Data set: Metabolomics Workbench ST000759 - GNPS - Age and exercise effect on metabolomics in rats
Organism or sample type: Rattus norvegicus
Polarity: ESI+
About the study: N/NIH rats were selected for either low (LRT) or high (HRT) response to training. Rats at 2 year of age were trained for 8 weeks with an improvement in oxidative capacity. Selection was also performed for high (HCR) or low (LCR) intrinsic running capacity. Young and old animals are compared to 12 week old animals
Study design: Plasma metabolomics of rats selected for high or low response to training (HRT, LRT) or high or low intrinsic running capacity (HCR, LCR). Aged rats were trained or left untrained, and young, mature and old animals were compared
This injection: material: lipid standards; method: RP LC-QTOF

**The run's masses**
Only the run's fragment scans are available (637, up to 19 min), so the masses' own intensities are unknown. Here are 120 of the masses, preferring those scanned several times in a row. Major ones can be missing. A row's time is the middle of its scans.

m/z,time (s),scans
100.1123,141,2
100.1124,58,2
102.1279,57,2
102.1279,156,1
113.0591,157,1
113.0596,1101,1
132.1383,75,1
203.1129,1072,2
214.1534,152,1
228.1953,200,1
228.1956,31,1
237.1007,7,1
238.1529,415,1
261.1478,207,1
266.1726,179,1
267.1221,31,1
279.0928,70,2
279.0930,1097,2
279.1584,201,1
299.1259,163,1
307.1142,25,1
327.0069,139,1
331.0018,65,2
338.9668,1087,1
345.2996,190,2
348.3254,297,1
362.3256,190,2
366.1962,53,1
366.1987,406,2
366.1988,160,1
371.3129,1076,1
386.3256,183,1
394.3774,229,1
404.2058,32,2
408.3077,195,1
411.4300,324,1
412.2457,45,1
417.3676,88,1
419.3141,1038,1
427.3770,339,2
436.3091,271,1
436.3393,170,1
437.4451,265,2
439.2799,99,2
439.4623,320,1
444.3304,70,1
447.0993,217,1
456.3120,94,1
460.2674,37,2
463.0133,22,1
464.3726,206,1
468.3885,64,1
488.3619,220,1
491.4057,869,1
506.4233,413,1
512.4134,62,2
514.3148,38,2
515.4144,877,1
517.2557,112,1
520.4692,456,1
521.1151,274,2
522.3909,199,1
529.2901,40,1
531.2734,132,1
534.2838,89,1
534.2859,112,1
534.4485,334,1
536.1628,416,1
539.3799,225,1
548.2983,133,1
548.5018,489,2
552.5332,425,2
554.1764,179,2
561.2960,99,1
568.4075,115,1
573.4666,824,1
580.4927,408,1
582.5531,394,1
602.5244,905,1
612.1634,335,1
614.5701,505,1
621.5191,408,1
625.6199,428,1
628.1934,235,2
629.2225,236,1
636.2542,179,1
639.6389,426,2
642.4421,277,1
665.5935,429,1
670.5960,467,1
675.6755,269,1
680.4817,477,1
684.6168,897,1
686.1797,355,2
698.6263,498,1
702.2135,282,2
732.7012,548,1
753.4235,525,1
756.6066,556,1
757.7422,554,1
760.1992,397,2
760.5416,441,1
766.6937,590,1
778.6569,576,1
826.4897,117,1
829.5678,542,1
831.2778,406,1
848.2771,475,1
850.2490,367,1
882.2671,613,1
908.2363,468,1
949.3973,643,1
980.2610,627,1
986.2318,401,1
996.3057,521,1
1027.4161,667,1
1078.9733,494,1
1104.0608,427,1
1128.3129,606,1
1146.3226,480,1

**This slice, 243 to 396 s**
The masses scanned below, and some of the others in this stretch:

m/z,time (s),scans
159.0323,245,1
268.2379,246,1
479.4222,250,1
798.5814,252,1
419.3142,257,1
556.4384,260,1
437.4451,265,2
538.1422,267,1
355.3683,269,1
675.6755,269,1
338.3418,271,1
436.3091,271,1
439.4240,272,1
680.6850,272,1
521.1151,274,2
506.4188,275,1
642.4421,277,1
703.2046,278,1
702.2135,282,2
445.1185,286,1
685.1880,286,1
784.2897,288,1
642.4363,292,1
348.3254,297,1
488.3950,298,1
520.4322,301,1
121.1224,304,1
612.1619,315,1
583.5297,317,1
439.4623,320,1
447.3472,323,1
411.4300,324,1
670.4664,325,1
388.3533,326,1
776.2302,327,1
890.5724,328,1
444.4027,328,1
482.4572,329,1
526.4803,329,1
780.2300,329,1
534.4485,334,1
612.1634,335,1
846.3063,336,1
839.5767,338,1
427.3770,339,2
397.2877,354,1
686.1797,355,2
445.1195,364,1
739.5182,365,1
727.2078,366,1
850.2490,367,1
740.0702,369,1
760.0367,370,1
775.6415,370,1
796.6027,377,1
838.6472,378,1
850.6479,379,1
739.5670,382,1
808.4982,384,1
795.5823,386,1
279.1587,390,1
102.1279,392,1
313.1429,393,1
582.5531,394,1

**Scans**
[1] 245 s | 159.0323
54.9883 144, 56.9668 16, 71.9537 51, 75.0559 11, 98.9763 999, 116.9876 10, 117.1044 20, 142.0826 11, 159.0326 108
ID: Reads as inorganic or metal-containing ion.

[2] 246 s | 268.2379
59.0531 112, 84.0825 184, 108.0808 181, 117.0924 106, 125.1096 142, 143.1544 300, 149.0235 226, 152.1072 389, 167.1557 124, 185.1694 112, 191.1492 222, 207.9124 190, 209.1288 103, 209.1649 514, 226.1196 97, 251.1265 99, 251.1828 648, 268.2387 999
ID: Neutral losses: C3H9N to 209.1649. Fragments with one fitting formula: 167.1557 C10H19N2+, 143.1544 C8H19N2+, 108.0808 C7H10N+.

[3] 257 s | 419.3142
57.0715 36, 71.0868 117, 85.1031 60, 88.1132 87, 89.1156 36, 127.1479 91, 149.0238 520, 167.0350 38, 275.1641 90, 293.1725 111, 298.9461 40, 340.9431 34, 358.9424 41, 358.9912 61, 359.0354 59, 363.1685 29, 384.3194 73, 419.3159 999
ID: Best ion formula, uncertain: C26H43O4+. This spectrum alone may not be enough to confirm it.
Ranked candidates for C26H42O4 [M+H]+: Diisononyl phthalate, CC(C)CCCCCCOC(=O)c1ccccc1C(=O)OCCCCCCC(C)C: 21%; Bis(3,5,5-trimethylhexyl) phthalate, CC(CCOC(=O)c1ccccc1C(=O)OCCC(C)CC(C)(C)C)CC(C)(C)C: 5%; not listed: 74%
Fragment ions: 127.1479 C9H19+; 149.0238 C8H5O3+; 167.0350 C8H7O4+; 275.1641 C17H23O3+; 419.3159 precursor

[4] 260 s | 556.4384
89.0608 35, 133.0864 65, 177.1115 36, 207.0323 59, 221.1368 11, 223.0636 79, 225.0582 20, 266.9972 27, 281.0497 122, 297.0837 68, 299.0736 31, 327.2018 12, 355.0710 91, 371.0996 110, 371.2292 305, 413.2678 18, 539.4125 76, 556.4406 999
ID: Neutral losses: NH3 to 539.4125. Fragments with one fitting formula: 89.0608 C4H9O2+.

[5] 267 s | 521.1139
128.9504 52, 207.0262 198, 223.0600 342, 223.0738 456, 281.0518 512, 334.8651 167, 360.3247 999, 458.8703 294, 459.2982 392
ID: Reads as siloxane background ion. A better scan would help confirm this.

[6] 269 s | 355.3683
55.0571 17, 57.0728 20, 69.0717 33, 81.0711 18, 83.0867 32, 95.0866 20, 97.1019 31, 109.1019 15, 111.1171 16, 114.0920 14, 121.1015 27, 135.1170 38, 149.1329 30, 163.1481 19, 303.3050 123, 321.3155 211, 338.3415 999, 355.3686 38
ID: Best ion formula, uncertain: C22H47N2O+.
Fragment ions: 338.3415 C22H44NO+ loss of NH3; 355.3686 precursor

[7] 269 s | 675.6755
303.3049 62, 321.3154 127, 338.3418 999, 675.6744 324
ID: The ion is C44H87N2O2+. Class: Fatty Acyls.
Fragment ions: 303.3049 C22H39+; 321.3154 C22H41O+; 338.3418 C22H44NO+; 675.6744 precursor

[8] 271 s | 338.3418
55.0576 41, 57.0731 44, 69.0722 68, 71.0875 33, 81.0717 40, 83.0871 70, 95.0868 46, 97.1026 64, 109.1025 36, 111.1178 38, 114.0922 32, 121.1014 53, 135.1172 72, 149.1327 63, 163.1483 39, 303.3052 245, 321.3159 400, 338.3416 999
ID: The ion is C22H44NO+. Class: Fatty Acyls.
Fragment ions: 95.0868 C7H11+; 109.1025 C8H13+; 111.1178 C8H15+; 114.0922 C6H12NO+; 121.1014 C9H13+; 135.1172 C10H15+; 149.1327 C11H17+; 163.1483 C12H19+; 303.3052 C22H39+ loss of H2O + NH3; 321.3159 C22H41O+ loss of NH3; 338.3416 precursor

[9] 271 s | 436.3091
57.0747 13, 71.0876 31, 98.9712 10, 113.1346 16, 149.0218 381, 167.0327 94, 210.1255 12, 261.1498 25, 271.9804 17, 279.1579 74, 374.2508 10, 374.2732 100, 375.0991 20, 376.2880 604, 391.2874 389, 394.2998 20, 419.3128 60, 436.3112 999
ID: Neutral losses: CH3NO to 391.2874, C2H4O2 to 376.2880.

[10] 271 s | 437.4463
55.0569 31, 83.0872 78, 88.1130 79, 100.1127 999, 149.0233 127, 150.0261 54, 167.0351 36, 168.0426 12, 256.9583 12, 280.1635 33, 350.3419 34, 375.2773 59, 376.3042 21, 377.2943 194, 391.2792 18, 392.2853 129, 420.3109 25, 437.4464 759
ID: Ion C28H57N2O+, likely [M+H]+ of C28H56N2O; structure open.
Fragment ions: 88.1130 C5H14N+; 100.1127 C6H14N+; 437.4464 precursor

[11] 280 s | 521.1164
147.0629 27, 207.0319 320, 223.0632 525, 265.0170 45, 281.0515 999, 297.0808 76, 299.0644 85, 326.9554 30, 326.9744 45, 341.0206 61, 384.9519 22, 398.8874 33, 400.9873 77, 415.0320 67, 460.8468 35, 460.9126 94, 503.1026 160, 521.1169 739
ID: Reads as siloxane background ion.

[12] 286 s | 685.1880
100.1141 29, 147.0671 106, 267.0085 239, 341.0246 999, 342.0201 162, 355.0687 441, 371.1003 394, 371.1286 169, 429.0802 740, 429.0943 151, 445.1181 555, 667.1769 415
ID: Reads as siloxane background ion.

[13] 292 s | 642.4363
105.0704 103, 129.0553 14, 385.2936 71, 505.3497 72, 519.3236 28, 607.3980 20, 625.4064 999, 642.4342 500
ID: Best ion formula, uncertain: C38H60NO7+.
Ranked candidates for C38H56O7 [M+NH4]+: CCCCCCCCCCCCCCCC(=O)OCC(O)C1OC(c2ccc(C)cc2)OC2COC(c3ccc(C)cc3)OC21 (in silico): 10%; not listed: 90%
Fragment ions: 105.0704 C8H9+; 385.2936 C22H41O5+; 505.3497 C30H49O6+; 625.4064 C38H57O7+ loss of NH3; 642.4342 precursor

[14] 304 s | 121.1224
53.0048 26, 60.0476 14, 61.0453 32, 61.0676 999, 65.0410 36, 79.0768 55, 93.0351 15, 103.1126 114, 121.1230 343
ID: Best ion formula, uncertain: C6H17O2+. Much of the strong signal is not assigned to this ion.

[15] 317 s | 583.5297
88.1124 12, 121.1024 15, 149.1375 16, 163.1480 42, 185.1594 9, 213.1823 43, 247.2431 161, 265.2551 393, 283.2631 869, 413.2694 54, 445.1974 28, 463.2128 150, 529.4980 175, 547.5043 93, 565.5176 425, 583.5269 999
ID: Ion C36H71O5+, likely [M+H]+ of C36H70O5; structure open. Class: Fatty Acyls.
Ranked candidates for C36H70O5 [M+H]+: 12-(12-hydroxyoctadecanoyloxy)octadecanoic acid, CCCCCCC(O)CCCCCCCCCCC(=O)OC(CCCCCC)CCCCCCCCCCC(=O)O: 16%; 12-(7-hydroxyoctadecanoyloxy)octadecanoic acid, CCCCCCCCCCCC(O)CCCCCC(=O)OC(CCCCCC)CCCCCCCCCCC(=O)O: 10%; not listed: 74%
Fragment ions: 163.1480 C12H19+; 247.2431 C18H31+; 283.2631 C18H35O2+; 529.4980 C36H65O2+ loss of 3 H2O; 565.5176 C36H69O4+ loss of H2O; 583.5269 precursor

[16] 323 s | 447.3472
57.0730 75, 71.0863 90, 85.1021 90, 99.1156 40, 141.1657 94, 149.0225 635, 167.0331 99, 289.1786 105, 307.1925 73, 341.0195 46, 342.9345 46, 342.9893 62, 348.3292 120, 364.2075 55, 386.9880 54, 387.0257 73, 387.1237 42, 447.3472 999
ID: Ion C28H47O4+, likely [M+H]+ of C28H46O4; structure open. Class: Benzene and substituted derivatives.
Fragment ions: 71.0863 C5H11+; 85.1021 C6H13+; 149.0225 C8H5O3+; 167.0331 C8H7O4+; 289.1786 C18H25O3+; 307.1925 C18H27O4+; 447.3472 precursor

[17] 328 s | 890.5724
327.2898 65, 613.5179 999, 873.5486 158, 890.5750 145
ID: Ion C46H85NO13P+, likely [M+NH4]+ of C46H81O13P; structure open. Class: Glycerophospholipids.
Fragment ions: 327.2898 C20H39O3+; 613.5179 C40H69O4+; 873.5486 C46H82O13P+ loss of NH3; 890.5750 precursor

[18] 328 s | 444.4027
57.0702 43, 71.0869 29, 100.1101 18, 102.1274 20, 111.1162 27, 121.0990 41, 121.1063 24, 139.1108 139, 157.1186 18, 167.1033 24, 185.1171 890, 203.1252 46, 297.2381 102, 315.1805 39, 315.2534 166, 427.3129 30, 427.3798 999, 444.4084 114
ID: Ion C26H54NO4+, likely [M+NH4]+ of C26H50O4; structure open. Class: Fatty Acyls.
Fragment ions: 57.0702 C4H9+; 185.1171 C10H17O3+; 315.2534 C18H35O4+; 427.3798 C26H51O4+ loss of NH3; 444.4084 precursor

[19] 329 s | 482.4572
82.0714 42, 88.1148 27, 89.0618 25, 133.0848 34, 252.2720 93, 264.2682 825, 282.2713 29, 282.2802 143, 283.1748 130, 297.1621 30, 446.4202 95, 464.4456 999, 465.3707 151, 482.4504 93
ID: The fragments point to ceramide: Cer 18:1;O2/12:0, C30H59NO3, [M+H]+. Double-bond positions are not determined.
Fragment ions: 264.2682 C18H34N+; 282.2802 C18H36NO+; 464.4456 C30H58NO2+ loss of H2O

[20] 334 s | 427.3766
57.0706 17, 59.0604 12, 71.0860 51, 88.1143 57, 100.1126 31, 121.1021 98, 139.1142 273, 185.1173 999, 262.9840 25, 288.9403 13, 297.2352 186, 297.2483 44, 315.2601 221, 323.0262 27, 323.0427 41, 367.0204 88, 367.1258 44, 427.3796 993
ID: Ion C26H51O4+, likely [M+H]+ of C26H50O4; structure open. Class: Fatty Acyls. A better scan would help confirm this.
Ranked candidates for C26H50O4 [M+H]+: bis (2ethylhexyl) sebacate, CCCCC(CC)COC(=O)CCCCCCCCC(=O)OCC(CC)CCCC: 12%; Dioctyl sebacate, CCCCCCCCOC(=O)CCCCCCCCC(=O)OCCCCCCCC: 6%; not listed: 82%
Fragment ions: 71.0860 C5H11+; 121.1021 C9H13+; 185.1173 C10H17O3+; 427.3796 precursor

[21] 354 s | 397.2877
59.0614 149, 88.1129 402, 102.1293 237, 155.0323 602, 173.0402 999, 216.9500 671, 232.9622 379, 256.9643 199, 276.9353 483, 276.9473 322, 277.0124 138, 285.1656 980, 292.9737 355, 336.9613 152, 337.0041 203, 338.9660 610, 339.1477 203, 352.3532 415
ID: Fragments with one fitting formula: 88.1129 C5H14N+, 59.0614 C2H7N2+.

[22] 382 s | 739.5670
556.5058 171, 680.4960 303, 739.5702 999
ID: Ion C40H81N2NaO6P+, likely [M+Na]+ of C40H81N2O6P; structure open. Class: Sphingolipids.
Fragment ions: 680.4960 C37H72NNaO6P+ loss of C3H9N; 739.5702 precursor

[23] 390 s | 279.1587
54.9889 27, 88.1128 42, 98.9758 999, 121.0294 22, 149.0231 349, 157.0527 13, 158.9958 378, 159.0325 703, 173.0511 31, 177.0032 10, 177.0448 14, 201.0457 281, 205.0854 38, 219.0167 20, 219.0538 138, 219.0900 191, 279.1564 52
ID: Likely calcium adduct ion: CaC10H27N2O4+.

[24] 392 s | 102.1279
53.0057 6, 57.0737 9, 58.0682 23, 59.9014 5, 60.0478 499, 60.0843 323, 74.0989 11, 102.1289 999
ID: Best ion formula, uncertain: C6H16N+.

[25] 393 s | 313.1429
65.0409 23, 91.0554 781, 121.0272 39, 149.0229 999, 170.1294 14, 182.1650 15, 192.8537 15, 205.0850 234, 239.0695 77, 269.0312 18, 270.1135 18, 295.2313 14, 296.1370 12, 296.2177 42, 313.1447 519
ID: [M+H]+ of C19H20O4; probably Benzyl butyl phthalate, CCCCOC(=O)c1ccccc1C(=O)OCc1ccccc1 or a near isomer. Class: Benzene and substituted derivatives.
Ranked candidates for C19H20O4 [M+H]+: Benzyl butyl phthalate, CCCCOC(=O)c1ccccc1C(=O)OCc1ccccc1: 45%; not listed: 55%
Fragment ions: 91.0554 C7H7+; 149.0229 C8H5O3+; 205.0850 C12H13O3+; 239.0695 C15H11O3+ loss of C4H10O; 313.1447 precursor

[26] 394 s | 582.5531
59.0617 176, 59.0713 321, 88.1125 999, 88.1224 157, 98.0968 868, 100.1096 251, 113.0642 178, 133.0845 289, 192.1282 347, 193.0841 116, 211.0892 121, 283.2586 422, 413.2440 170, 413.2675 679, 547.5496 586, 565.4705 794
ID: Fragments with one fitting formula: 98.0968 C6H12N+, 88.1125 C5H14N+.

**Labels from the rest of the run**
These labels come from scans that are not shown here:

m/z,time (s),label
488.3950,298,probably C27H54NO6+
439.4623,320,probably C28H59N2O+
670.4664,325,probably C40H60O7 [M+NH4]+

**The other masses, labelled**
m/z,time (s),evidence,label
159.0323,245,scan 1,probably an inorganic or metal-containing ion
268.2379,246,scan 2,no label
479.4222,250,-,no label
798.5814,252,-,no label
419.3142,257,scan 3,tentatively C26H43O4+
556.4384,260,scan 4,no label
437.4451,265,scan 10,probably C28H56N2O [M+H]+
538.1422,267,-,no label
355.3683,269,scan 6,tentatively C22H47N2O+
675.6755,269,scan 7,C44H87N2O2+
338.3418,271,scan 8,C22H44NO+
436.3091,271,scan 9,no label
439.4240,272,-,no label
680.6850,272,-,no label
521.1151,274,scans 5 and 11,probably a siloxane background ion
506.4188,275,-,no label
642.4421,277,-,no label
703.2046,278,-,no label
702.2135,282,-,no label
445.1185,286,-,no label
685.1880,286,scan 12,probably a siloxane background ion
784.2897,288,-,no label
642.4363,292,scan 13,tentatively C38H60NO7+
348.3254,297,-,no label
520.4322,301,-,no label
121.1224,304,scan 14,tentatively C6H17O2+ (the spectrum may be mixed)
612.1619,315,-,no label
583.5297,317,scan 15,probably C36H70O5 [M+H]+
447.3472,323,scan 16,probably C28H46O4 [M+H]+
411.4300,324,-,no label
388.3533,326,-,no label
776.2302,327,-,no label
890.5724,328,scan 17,probably C46H81O13P [M+NH4]+
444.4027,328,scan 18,probably C26H50O4 [M+NH4]+
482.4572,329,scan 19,"Cer 18:1;O2/12:0, C30H59NO3 [M+H]+"
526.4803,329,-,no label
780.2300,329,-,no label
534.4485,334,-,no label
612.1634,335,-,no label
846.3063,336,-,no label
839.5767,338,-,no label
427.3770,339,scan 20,probably C26H50O4 [M+H]+
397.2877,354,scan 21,no label
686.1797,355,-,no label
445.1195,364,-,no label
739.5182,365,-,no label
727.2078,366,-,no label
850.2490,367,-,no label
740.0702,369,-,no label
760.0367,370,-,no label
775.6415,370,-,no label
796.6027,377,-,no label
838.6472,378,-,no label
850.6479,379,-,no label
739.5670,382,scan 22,probably C40H81N2O6P [M+Na]+
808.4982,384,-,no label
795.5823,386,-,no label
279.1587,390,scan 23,probably a calcium adduct ion
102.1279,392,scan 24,tentatively C6H16N+
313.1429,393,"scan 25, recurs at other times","likely Benzyl butyl phthalate or an isomer, C19H20O4 [M+H]+, usually a lab contaminant (perhaps background, or a peak's tail)"
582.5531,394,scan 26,no label